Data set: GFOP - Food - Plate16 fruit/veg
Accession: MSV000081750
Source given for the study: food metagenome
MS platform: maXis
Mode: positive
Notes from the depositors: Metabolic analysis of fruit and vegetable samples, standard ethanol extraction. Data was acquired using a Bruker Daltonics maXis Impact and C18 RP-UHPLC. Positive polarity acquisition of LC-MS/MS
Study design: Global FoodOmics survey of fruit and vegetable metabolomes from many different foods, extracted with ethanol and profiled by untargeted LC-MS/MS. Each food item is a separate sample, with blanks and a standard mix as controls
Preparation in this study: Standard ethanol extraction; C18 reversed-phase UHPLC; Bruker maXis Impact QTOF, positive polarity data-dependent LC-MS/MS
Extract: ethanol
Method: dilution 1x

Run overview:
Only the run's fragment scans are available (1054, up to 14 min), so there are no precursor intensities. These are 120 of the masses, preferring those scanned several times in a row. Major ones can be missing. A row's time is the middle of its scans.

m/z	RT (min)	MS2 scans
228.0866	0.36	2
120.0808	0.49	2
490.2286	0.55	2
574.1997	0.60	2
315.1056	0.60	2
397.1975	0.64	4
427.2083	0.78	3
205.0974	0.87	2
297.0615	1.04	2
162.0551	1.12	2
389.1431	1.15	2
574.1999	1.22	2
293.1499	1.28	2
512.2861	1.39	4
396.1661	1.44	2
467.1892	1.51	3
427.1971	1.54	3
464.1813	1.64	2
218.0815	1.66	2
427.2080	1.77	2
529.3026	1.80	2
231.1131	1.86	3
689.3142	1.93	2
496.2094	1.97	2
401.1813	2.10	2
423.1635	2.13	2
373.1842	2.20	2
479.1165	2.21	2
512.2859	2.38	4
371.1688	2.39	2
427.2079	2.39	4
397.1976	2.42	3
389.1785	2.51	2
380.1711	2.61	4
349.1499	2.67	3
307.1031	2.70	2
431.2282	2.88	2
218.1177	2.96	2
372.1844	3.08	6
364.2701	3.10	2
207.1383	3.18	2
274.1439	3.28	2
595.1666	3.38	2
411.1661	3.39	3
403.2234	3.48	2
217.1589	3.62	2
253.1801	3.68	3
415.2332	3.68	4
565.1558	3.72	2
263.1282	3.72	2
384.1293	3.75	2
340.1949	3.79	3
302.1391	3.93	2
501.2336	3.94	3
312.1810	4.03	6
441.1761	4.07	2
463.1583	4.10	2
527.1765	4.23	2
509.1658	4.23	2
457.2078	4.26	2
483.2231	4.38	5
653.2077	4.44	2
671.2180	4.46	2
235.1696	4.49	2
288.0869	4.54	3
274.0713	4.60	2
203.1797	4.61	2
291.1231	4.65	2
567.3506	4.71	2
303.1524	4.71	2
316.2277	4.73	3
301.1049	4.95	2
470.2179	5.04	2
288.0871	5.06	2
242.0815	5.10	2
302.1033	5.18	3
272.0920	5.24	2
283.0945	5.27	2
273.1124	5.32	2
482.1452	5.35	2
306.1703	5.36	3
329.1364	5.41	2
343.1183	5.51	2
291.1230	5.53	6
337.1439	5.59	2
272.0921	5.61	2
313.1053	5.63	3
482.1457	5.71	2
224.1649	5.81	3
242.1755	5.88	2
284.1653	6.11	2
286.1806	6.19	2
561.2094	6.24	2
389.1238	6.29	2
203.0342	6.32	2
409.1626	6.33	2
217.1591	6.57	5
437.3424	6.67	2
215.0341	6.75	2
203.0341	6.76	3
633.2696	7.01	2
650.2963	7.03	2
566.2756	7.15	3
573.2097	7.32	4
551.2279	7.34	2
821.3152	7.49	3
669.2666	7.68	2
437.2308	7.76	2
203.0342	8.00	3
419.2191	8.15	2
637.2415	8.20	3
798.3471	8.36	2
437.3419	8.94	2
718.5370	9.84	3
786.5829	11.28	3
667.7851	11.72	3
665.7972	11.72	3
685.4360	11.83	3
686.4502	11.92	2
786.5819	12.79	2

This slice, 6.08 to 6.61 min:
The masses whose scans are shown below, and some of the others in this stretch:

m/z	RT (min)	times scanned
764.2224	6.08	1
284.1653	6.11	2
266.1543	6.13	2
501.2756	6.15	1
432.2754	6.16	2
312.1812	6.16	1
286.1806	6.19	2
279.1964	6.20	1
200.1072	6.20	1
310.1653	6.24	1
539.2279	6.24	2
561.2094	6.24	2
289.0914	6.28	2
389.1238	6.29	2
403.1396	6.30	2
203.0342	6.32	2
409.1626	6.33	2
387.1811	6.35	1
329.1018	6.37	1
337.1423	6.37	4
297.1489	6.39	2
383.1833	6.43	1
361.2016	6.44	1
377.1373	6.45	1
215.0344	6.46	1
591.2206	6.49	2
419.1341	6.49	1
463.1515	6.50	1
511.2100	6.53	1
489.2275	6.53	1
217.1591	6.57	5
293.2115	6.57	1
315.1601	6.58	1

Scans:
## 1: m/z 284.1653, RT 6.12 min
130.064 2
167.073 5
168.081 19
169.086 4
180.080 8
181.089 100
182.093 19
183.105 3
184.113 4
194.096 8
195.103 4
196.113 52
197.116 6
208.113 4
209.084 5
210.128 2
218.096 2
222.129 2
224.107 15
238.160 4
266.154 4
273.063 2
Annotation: Likely formula C18H21NO2 ([M+H]+, ion C18H22NO2+).
Peak assignments: 168.081 = C12H10N+ | 180.080 = C13H10N+ | 181.089 = C13H11N+• | 194.096 = C14H12N+ loss of C4H10O2 | 196.113 = C14H14N+ loss of C4H8O2 | 208.113 = C15H14N+ loss of C3H8O2 | 224.107 = C15H14NO+ loss of C3H8O

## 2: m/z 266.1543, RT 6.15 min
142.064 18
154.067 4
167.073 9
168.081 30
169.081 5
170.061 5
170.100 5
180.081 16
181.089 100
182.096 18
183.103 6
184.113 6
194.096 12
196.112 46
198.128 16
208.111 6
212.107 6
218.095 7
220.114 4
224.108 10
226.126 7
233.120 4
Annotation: Comes out with scan 1, and together they fit one molecule, C18H21NO2, as [M+H]+ there and [M+H-H2O]+ here. The ion is then C18H20NO+.
Peak assignments: 142.064 = C10H8N+ | 168.081 = C12H10N+ loss of C6H10O | 170.061 = C11H8NO+ loss of C7H12 | 180.081 = C13H10N+ loss of C5H10O | 181.089 = C13H11N+• | 182.096 = C13H12N+ loss of C5H8O | 184.113 = C13H14N+ loss of C5H6O | 194.096 = C14H12N+ loss of C4H8O | 196.112 = C14H14N+ loss of C4H6O | 198.128 = C14H16N+ loss of C4H4O | 208.111 = C15H14N+ loss of C3H6O | 212.107 = C14H14NO+ loss of C4H6

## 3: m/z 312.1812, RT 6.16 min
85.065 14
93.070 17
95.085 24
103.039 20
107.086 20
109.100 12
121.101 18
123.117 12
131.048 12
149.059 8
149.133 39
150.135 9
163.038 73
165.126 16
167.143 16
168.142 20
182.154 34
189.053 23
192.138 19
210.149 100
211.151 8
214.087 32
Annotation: Likely formula C16H25NO5 ([M+H]+, ion C16H26NO5+).
Peak assignments: 85.065 = C5H9O+ | 93.070 = C7H9+ | 95.085 = C7H11+ | 103.039 = C4H7O3+ | 107.086 = C8H11+ | 109.100 = C8H13+ | 121.101 = C9H13+ | 123.117 = C9H15+ | 149.059 = C9H9O2+ | 149.133 = C11H17+ | 163.038 = C9H7O3+ | 167.143 = C11H19O+ | 182.154 = C11H20NO+ | 192.138 = C12H18NO+ | 210.149 = C12H20NO2+ | 214.087 = C13H12NO2+

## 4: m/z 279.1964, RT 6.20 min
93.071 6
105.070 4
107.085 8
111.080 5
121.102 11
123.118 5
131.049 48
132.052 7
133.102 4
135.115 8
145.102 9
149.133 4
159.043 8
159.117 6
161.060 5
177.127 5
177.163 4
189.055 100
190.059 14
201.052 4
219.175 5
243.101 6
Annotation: By mass alone: 159.117 C12H15+, 121.102 C9H13+, 107.085 C8H11+. No confident formula. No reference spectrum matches.

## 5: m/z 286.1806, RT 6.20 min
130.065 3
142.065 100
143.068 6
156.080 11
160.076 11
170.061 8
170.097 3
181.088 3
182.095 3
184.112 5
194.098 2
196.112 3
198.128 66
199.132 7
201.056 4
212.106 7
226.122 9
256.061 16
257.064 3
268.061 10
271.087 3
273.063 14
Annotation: Likely formula C18H23NO2 ([M+H]+, ion C18H24NO2+).
Peak assignments: 142.065 = C10H8N+ | 156.080 = C11H10N+ | 160.076 = C10H10NO+ | 170.061 = C11H8NO+ | 184.112 = C13H14N+ | 198.128 = C14H16N+ loss of C4H8O2 | 226.122 = C15H16NO+ loss of C3H8O

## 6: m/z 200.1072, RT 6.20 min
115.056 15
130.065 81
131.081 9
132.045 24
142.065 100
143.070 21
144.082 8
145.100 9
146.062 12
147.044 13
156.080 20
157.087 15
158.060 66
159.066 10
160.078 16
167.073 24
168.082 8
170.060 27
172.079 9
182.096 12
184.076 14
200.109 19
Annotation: The ion is C13H14NO+.
Peak assignments: 130.065 = C9H8N+ loss of C4H6O | 132.045 = C8H6NO+ loss of C5H8 | 142.065 = C10H8N+ loss of C3H6O | 156.080 = C11H10N+ loss of C2H4O | 158.060 = C10H8NO+ loss of C3H6 | 167.073 = C12H9N+• | 170.060 = C11H8NO+ loss of C2H6 | 182.096 = C13H12N+ loss of H2O | 184.076 = C12H10NO+ loss of CH4 | 200.109 = C13H14NO+ precursor
Candidates for C13H13NO [M+H]+, with the chance of each: 3-(3'-Methyl-2'-butenylidene)-2-indolinone, CC(C)=CC=C1C(=O)Nc2ccccc21 (0.14) | 7,7-dimethyl-1H-pyrano[2,3-g]indole, CC1(C)C=Cc2c(ccc3cc[nH]c23)O1 (0.08) | 2-(3-methylbut-2-enylidene)-1H-indol-3-one, CC(C)=CC=C1Nc2ccccc2C1=O (0.08) | none of these (0.70)

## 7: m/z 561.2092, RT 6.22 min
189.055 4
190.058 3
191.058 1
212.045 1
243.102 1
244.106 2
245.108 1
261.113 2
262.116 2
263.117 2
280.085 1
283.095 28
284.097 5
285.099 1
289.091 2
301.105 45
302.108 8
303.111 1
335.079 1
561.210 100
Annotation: Likely formula C30H34O9 ([M+Na]+, ion C30H34NaO9+).
Peak assignments: 189.055 = C11H9O3+ | 261.113 = C15H17O4+ | 283.095 = C15H16NaO4+ | 289.091 = C12H17O8+ | 301.105 = C15H18NaO5+ | 561.210 = C30H34NaO9+ precursor
Candidates for C30H34O9 [M+Na]+, with the chance of each: COc1ccc2c(c1CC(O)C(C)(C)O)OC1(C=C2)OC(Cc2c(OC)ccc3ccc(=O)oc23)C(C)(C)O1 (0.22) | COc1ccc2ccc(=O)oc2c1CC(OC(Cc1c(OC)ccc2ccc(=O)oc12)C(C)(C)O)C(C)(C)O (in silico) (0.07) | C=C(C(=O)OC1CC(=O)C(C2OC(=O)C(=C)C2CCC(C)=O)=C1C)C(C=C1C(=O)C=CC1(C)O)CCC(C)=O (0.06) | none of these (0.65)

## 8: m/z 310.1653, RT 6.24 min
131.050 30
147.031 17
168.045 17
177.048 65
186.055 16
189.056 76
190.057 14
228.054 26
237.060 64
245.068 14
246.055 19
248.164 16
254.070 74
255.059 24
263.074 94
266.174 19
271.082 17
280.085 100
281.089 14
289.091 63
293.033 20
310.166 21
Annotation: Ion formula probably C16H24NO5+. The call may need more than this one scan. Much of the strong signal is not assigned to this ion.

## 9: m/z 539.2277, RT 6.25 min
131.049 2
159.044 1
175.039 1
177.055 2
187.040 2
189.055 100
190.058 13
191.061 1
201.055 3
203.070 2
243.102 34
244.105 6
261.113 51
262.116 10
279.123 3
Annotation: Elutes with scan 7, and together they fit one molecule, C30H34O9, as [M+Na]+ there and [M+H]+ here. So this ion is probably C30H35O9+.
Peak assignments: 189.055 = C11H9O3+ | 243.102 = C15H15O3+ | 261.113 = C15H17O4+
Candidates for C30H34O9 [M+H]+, with the chance of each: COc1ccc2ccc(=O)oc2c1CC(OC(Cc1c(OC)ccc2ccc(=O)oc12)C(C)(C)O)C(C)(C)O (in silico) (0.11) | COc1ccc2c(c1CC(O)C(C)(C)O)OC1(C=C2)OC(Cc2c(OC)ccc3ccc(=O)oc23)C(C)(C)O1 (0.06) | none of these (0.83)

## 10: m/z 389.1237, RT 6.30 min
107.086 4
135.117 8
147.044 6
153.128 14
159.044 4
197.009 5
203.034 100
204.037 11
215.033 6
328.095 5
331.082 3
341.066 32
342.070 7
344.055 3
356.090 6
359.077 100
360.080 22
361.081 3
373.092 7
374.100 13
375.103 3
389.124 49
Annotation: [M+H]+ of C20H20O8; probably 5-Demethylnobiletin, COc1ccc(-c2cc(=O)c3c(O)c(OC)c(OC)c(OC)c3o2)cc1OC or a near isomer.
Peak assignments: 135.117 = C10H15+ | 147.044 = C9H7O2+ | 197.009 = C8H5O6+ | 203.034 = C11H7O4+ | 215.033 = C12H7O4+ | 341.066 = C18H13O7+ | 359.077 = C18H15O8+ loss of C2H6 | 373.092 = C19H17O8+ loss of CH4 | 374.100 = C19H18O8+• | 389.124 = C20H21O8+ precursor

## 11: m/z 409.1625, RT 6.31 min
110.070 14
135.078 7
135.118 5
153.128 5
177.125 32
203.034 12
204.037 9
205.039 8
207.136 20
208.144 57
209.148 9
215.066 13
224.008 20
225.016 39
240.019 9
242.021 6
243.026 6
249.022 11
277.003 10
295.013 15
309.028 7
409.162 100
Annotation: The ion is C22H26NaO6+.
Peak assignments: 135.078 = C7H12NaO+ | 135.118 = C10H15+ | 153.128 = C10H17O+ | 177.125 = C10H18NaO+ | 203.034 = C11H7O4+ | 207.136 = C11H20NaO2+ | 225.016 = C11H6NaO4+ | 243.026 = C11H8NaO5+ | 409.162 = C22H26NaO6+ precursor

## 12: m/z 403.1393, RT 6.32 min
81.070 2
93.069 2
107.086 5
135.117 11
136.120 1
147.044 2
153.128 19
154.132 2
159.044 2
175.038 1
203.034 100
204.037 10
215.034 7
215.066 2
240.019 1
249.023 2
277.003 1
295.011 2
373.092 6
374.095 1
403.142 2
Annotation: Likely formula C21H22O8 ([M+H]+, ion C21H23O8+).
Peak assignments: 107.086 = C8H11+ | 135.117 = C10H15+ | 153.128 = C10H17O+ | 203.034 = C11H7O4+ | 215.034 = C12H7O4+ | 373.092 = C19H17O8+ loss of C2H6 | 403.142 = C21H23O8+ precursor
Candidates for C21H22O8 [M+H]+, with the chance of each: Nobiletin, COc1ccc(-c2cc(=O)c3c(OC)c(OC)c(OC)c(OC)c3o2)cc1OC (0.15) | COc1ccc(OC)c(-c2cc(=O)c3c(OC)c(OC)c(OC)c(OC)c3o2)c1 (0.13) | 2-(2,6-dimethoxyphenyl)-5,6,7,8-tetramethoxychromen-4-one, COc1cccc(OC)c1-c1cc(=O)c2c(OC)c(OC)c(OC)c(OC)c2o1 (0.04) | 3-Methoxytangeretin, COc1ccc(-c2oc3c(OC)c(OC)c(OC)c(OC)c3c(=O)c2OC)cc1 (0.03) | none of these (0.65)

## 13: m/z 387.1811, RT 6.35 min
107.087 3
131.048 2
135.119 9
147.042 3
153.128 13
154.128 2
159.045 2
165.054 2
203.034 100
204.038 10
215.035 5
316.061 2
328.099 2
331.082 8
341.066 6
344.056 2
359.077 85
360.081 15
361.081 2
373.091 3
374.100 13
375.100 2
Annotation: Likely formula C22H26O6 ([M+H]+, ion C22H27O6+). Much of the strong signal is not assigned to this ion.

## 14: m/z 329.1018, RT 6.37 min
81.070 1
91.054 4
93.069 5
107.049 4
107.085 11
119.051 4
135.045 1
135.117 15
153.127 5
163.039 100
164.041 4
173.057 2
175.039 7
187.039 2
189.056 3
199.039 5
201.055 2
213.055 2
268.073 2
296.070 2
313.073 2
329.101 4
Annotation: Ion formula probably C18H17O6+.
Peak assignments: 93.069 = C7H9+ | 107.085 = C8H11+ | 163.039 = C9H7O3+ | 175.039 = C10H7O3+ | 199.039 = C12H7O3+ | 329.101 = C18H17O6+ precursor

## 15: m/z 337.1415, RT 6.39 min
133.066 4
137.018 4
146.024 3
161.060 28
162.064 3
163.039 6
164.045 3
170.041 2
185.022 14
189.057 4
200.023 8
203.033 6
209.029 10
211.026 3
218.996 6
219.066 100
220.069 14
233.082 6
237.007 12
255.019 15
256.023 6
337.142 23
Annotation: Probably not a sample metabolite as such: calcium adduct ion, CaC12H27NO7+.

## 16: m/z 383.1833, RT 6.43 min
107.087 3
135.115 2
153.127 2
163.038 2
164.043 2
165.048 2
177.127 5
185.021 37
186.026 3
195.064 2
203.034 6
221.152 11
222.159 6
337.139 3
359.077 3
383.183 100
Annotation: Likely formula C21H28O5 ([M+Na]+, ion C21H28NaO5+). Class: Coumarins and derivatives.
Peak assignments: 153.127 = C10H17O+ | 163.038 = C9H7O3+ | 177.127 = C12H17O+ | 185.021 = C9H6NaO3+ | 195.064 = C8H12NaO4+ | 203.034 = C11H7O4+ | 221.152 = C12H22NaO2+ | 383.183 = C21H28NaO5+ precursor
Candidates for C21H28O5 [M+Na]+, with the chance of each: 7'-O-Ethylmarmi, CCOC(C)(C)C(O)CCC(C)=CCOc1ccc2ccc(=O)oc2c1 (0.45) | CCOC(CCC(C)=CCOc1ccc2ccc(=O)oc2c1)C(C)(C)O (in silico) (0.03) | none of these (0.52)

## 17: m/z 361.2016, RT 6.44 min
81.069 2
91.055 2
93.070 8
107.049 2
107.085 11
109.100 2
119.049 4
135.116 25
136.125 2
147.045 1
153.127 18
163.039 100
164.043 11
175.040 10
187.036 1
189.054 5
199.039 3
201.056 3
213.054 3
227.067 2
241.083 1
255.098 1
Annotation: Comes out with scan 16, and the two masses fit one molecule, C21H28O5, as [M+Na]+ there and [M+H]+ here. So this ion is probably C21H29O5+.
Peak assignments: 93.070 = C7H9+ | 107.085 = C8H11+ | 135.116 = C10H15+ | 153.127 = C10H17O+ | 163.039 = C9H7O3+ | 189.054 = C11H9O3+
Candidates for C21H28O5 [M+H]+, with the chance of each: 7'-O-Ethylmarmi, CCOC(C)(C)C(O)CCC(C)=CCOc1ccc2ccc(=O)oc2c1 (0.50) | CCOC(CCC(C)=CCOc1ccc2ccc(=O)oc2c1)C(C)(C)O (in silico) (0.03) | none of these (0.47)

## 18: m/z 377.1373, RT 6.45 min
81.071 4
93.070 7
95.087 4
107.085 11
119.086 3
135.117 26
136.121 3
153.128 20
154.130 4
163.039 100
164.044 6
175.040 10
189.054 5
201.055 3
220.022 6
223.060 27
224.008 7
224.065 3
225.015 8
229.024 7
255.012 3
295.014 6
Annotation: By mass alone: 153.128 C10H17O+, 135.117 C10H15+, 107.085 C8H11+, 93.070 C7H9+. Formula candidates: C16H26O8P+ 0.17; C21H22NaO5+ 0.11. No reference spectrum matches.

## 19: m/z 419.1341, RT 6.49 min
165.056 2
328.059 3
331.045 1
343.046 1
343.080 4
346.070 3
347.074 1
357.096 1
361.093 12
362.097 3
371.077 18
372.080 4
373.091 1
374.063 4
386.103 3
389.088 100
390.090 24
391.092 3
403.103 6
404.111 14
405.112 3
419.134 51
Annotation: [M+H]+ of C21H22O9; a weak lead is 7-Hydroxy-3,3',4',5,6,8-hexamethoxyflavone, COc1ccc(-c2oc3c(OC)c(O)c(OC)c(OC)c3c(=O)c2OC)cc1OC or something close to it.
Peak assignments: 361.093 = C18H17O8+ loss of C3H6O | 371.077 = C19H15O8+ | 389.088 = C19H17O9+ loss of C2H6 | 403.103 = C20H19O9+ loss of CH4 | 404.111 = C20H20O9+• | 419.134 = C21H23O9+ precursor

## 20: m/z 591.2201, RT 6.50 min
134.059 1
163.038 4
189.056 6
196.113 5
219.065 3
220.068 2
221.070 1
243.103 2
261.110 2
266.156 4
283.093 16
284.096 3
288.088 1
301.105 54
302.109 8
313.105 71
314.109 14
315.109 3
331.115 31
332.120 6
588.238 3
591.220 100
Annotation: Likely formula C31H36O10 ([M+Na]+, ion C31H36NaO10+).
Peak assignments: 163.038 = C9H7O3+ | 283.093 = C15H16NaO4+ | 301.105 = C15H18NaO5+ | 313.105 = C16H18NaO5+ | 331.115 = C16H20NaO6+ | 591.220 = C31H36NaO10+ precursor

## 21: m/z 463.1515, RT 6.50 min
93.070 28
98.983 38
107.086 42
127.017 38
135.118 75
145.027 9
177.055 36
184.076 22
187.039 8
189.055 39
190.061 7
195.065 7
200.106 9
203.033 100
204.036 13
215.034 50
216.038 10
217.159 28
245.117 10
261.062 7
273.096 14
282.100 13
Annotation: By mass alone: 107.086 C8H11+, 93.070 C7H9+. No confident formula. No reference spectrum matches.

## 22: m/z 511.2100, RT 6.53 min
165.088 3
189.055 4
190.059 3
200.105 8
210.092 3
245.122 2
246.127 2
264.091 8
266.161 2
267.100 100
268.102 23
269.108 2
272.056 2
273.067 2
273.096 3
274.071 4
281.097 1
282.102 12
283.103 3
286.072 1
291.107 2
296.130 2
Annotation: Ion formula probably C30H32NaO6+.
Peak assignments: 189.055 = C11H9O3+ | 267.100 = C15H16NaO3+ | 282.102 = C19H15NaO+•

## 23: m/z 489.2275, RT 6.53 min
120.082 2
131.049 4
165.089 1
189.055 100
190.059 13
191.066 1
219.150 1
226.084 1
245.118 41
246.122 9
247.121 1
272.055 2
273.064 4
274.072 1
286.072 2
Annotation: The ion is C30H33O6+.
Peak assignments: 131.049 = C9H7O+ | 189.055 = C11H9O3+ | 245.118 = C15H17O3+

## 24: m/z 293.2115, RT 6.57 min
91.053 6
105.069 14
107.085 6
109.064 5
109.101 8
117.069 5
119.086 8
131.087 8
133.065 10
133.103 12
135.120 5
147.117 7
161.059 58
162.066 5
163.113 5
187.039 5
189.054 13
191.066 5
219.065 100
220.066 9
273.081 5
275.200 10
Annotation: Neutral losses: H2O to 275.200. By mass alone: 147.117 C11H15+, 109.101 C8H13+, 107.085 C8H11+. No confident formula. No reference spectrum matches.

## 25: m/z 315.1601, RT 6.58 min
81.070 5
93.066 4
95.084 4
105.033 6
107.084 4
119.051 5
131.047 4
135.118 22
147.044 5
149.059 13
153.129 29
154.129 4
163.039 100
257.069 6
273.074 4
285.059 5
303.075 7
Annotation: The ion is C19H23O4+. A better scan would help confirm this.
Peak assignments: 81.070 = C6H9+ | 105.033 = C7H5O+ | 147.044 = C9H7O2+ | 149.059 = C9H9O2+ | 163.039 = C9H7O3+
Candidates, with the chance of each: CC(=CCOc1ccc2ccc(=O)oc2c1)CCC1OC1(C)C as [M+H]+ (0.10) | Marmin, CC(=CCOc1ccc2ccc(=O)oc2c1)CCC(O)C(C)(C)O as [M+H-H2O]+ (0.10) | C=C(C)C(O)CCC(C)=CCOc1ccc2ccc(=O)oc2c1 as [M+H]+ (0.05) | 7-(8-hydroxy-3,7-dimethylocta-2,6-dienoxy)chromen-2-one, CC(=CCCC(C)=CCOc1ccc2ccc(=O)oc2c1)CO as [M+H]+ (0.03) | none of these (0.72)

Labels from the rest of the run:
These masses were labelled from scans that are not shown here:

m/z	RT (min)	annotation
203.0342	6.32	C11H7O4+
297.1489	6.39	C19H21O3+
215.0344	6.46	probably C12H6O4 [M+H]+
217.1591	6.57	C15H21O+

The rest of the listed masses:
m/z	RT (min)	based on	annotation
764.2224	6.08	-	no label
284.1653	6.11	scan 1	probably C18H21NO2 [M+H]+
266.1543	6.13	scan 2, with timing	probably [M+H-H2O]+ of the molecule that gives 284.1653 (C18H21NO2)
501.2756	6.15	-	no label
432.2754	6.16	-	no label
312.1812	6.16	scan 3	probably C16H25NO5 [M+H]+
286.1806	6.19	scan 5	probably C18H23NO2 [M+H]+
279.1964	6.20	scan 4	no label
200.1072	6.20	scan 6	C13H14NO+
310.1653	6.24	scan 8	tentatively C16H24NO5+ (the spectrum may be mixed)
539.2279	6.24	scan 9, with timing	probably [M+H]+ of the molecule that gives 561.2094 (C30H34O9)
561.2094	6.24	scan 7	probably C30H34O9 [M+Na]+
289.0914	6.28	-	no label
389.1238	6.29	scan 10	likely 5-Demethylnobiletin or an isomer, C20H20O8 [M+H]+
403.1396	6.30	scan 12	probably C21H22O8 [M+H]+
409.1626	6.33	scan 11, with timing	probably [M+Na]+ of the molecule that gives 387.1811 (C22H26O6)
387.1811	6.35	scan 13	probably C22H26O6 [M+H]+ (the spectrum may be mixed)
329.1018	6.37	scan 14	tentatively C18H17O6+
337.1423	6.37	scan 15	probably a calcium adduct ion
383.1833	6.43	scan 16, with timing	probably [M+Na]+ of the molecule that gives 361.2016 (C21H28O5)
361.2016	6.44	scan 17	probably C21H28O5 [M+H]+
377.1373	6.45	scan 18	no label
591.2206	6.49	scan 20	probably C31H36O10 [M+Na]+
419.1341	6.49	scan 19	tentatively 7-Hydroxy-3,3',4',5,6,8-hexamethoxyflavone or an isomer, C21H22O9 [M+H]+
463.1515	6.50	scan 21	no label
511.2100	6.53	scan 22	tentatively C30H32NaO6+
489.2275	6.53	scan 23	C30H33O6+
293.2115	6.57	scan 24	no label
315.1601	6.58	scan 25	probably C19H23O4+

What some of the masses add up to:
- At 6.11 min, 2 masses probably come from one molecule, C18H21NO2: 284.1653 [M+H]+ and 266.1543 [M+H-H2O]+.
- At 6.24 min, 2 masses probably come from one molecule, C30H34O9: 561.2094 [M+Na]+ and 539.2279 [M+H]+.
- At 6.35 min, 2 masses probably come from one molecule, C22H26O6: 387.1811 [M+H]+ and 409.1626 [M+Na]+.
- At 6.44 min, 2 masses probably come from one molecule, C21H28O5: 361.2016 [M+H]+ and 383.1833 [M+Na]+.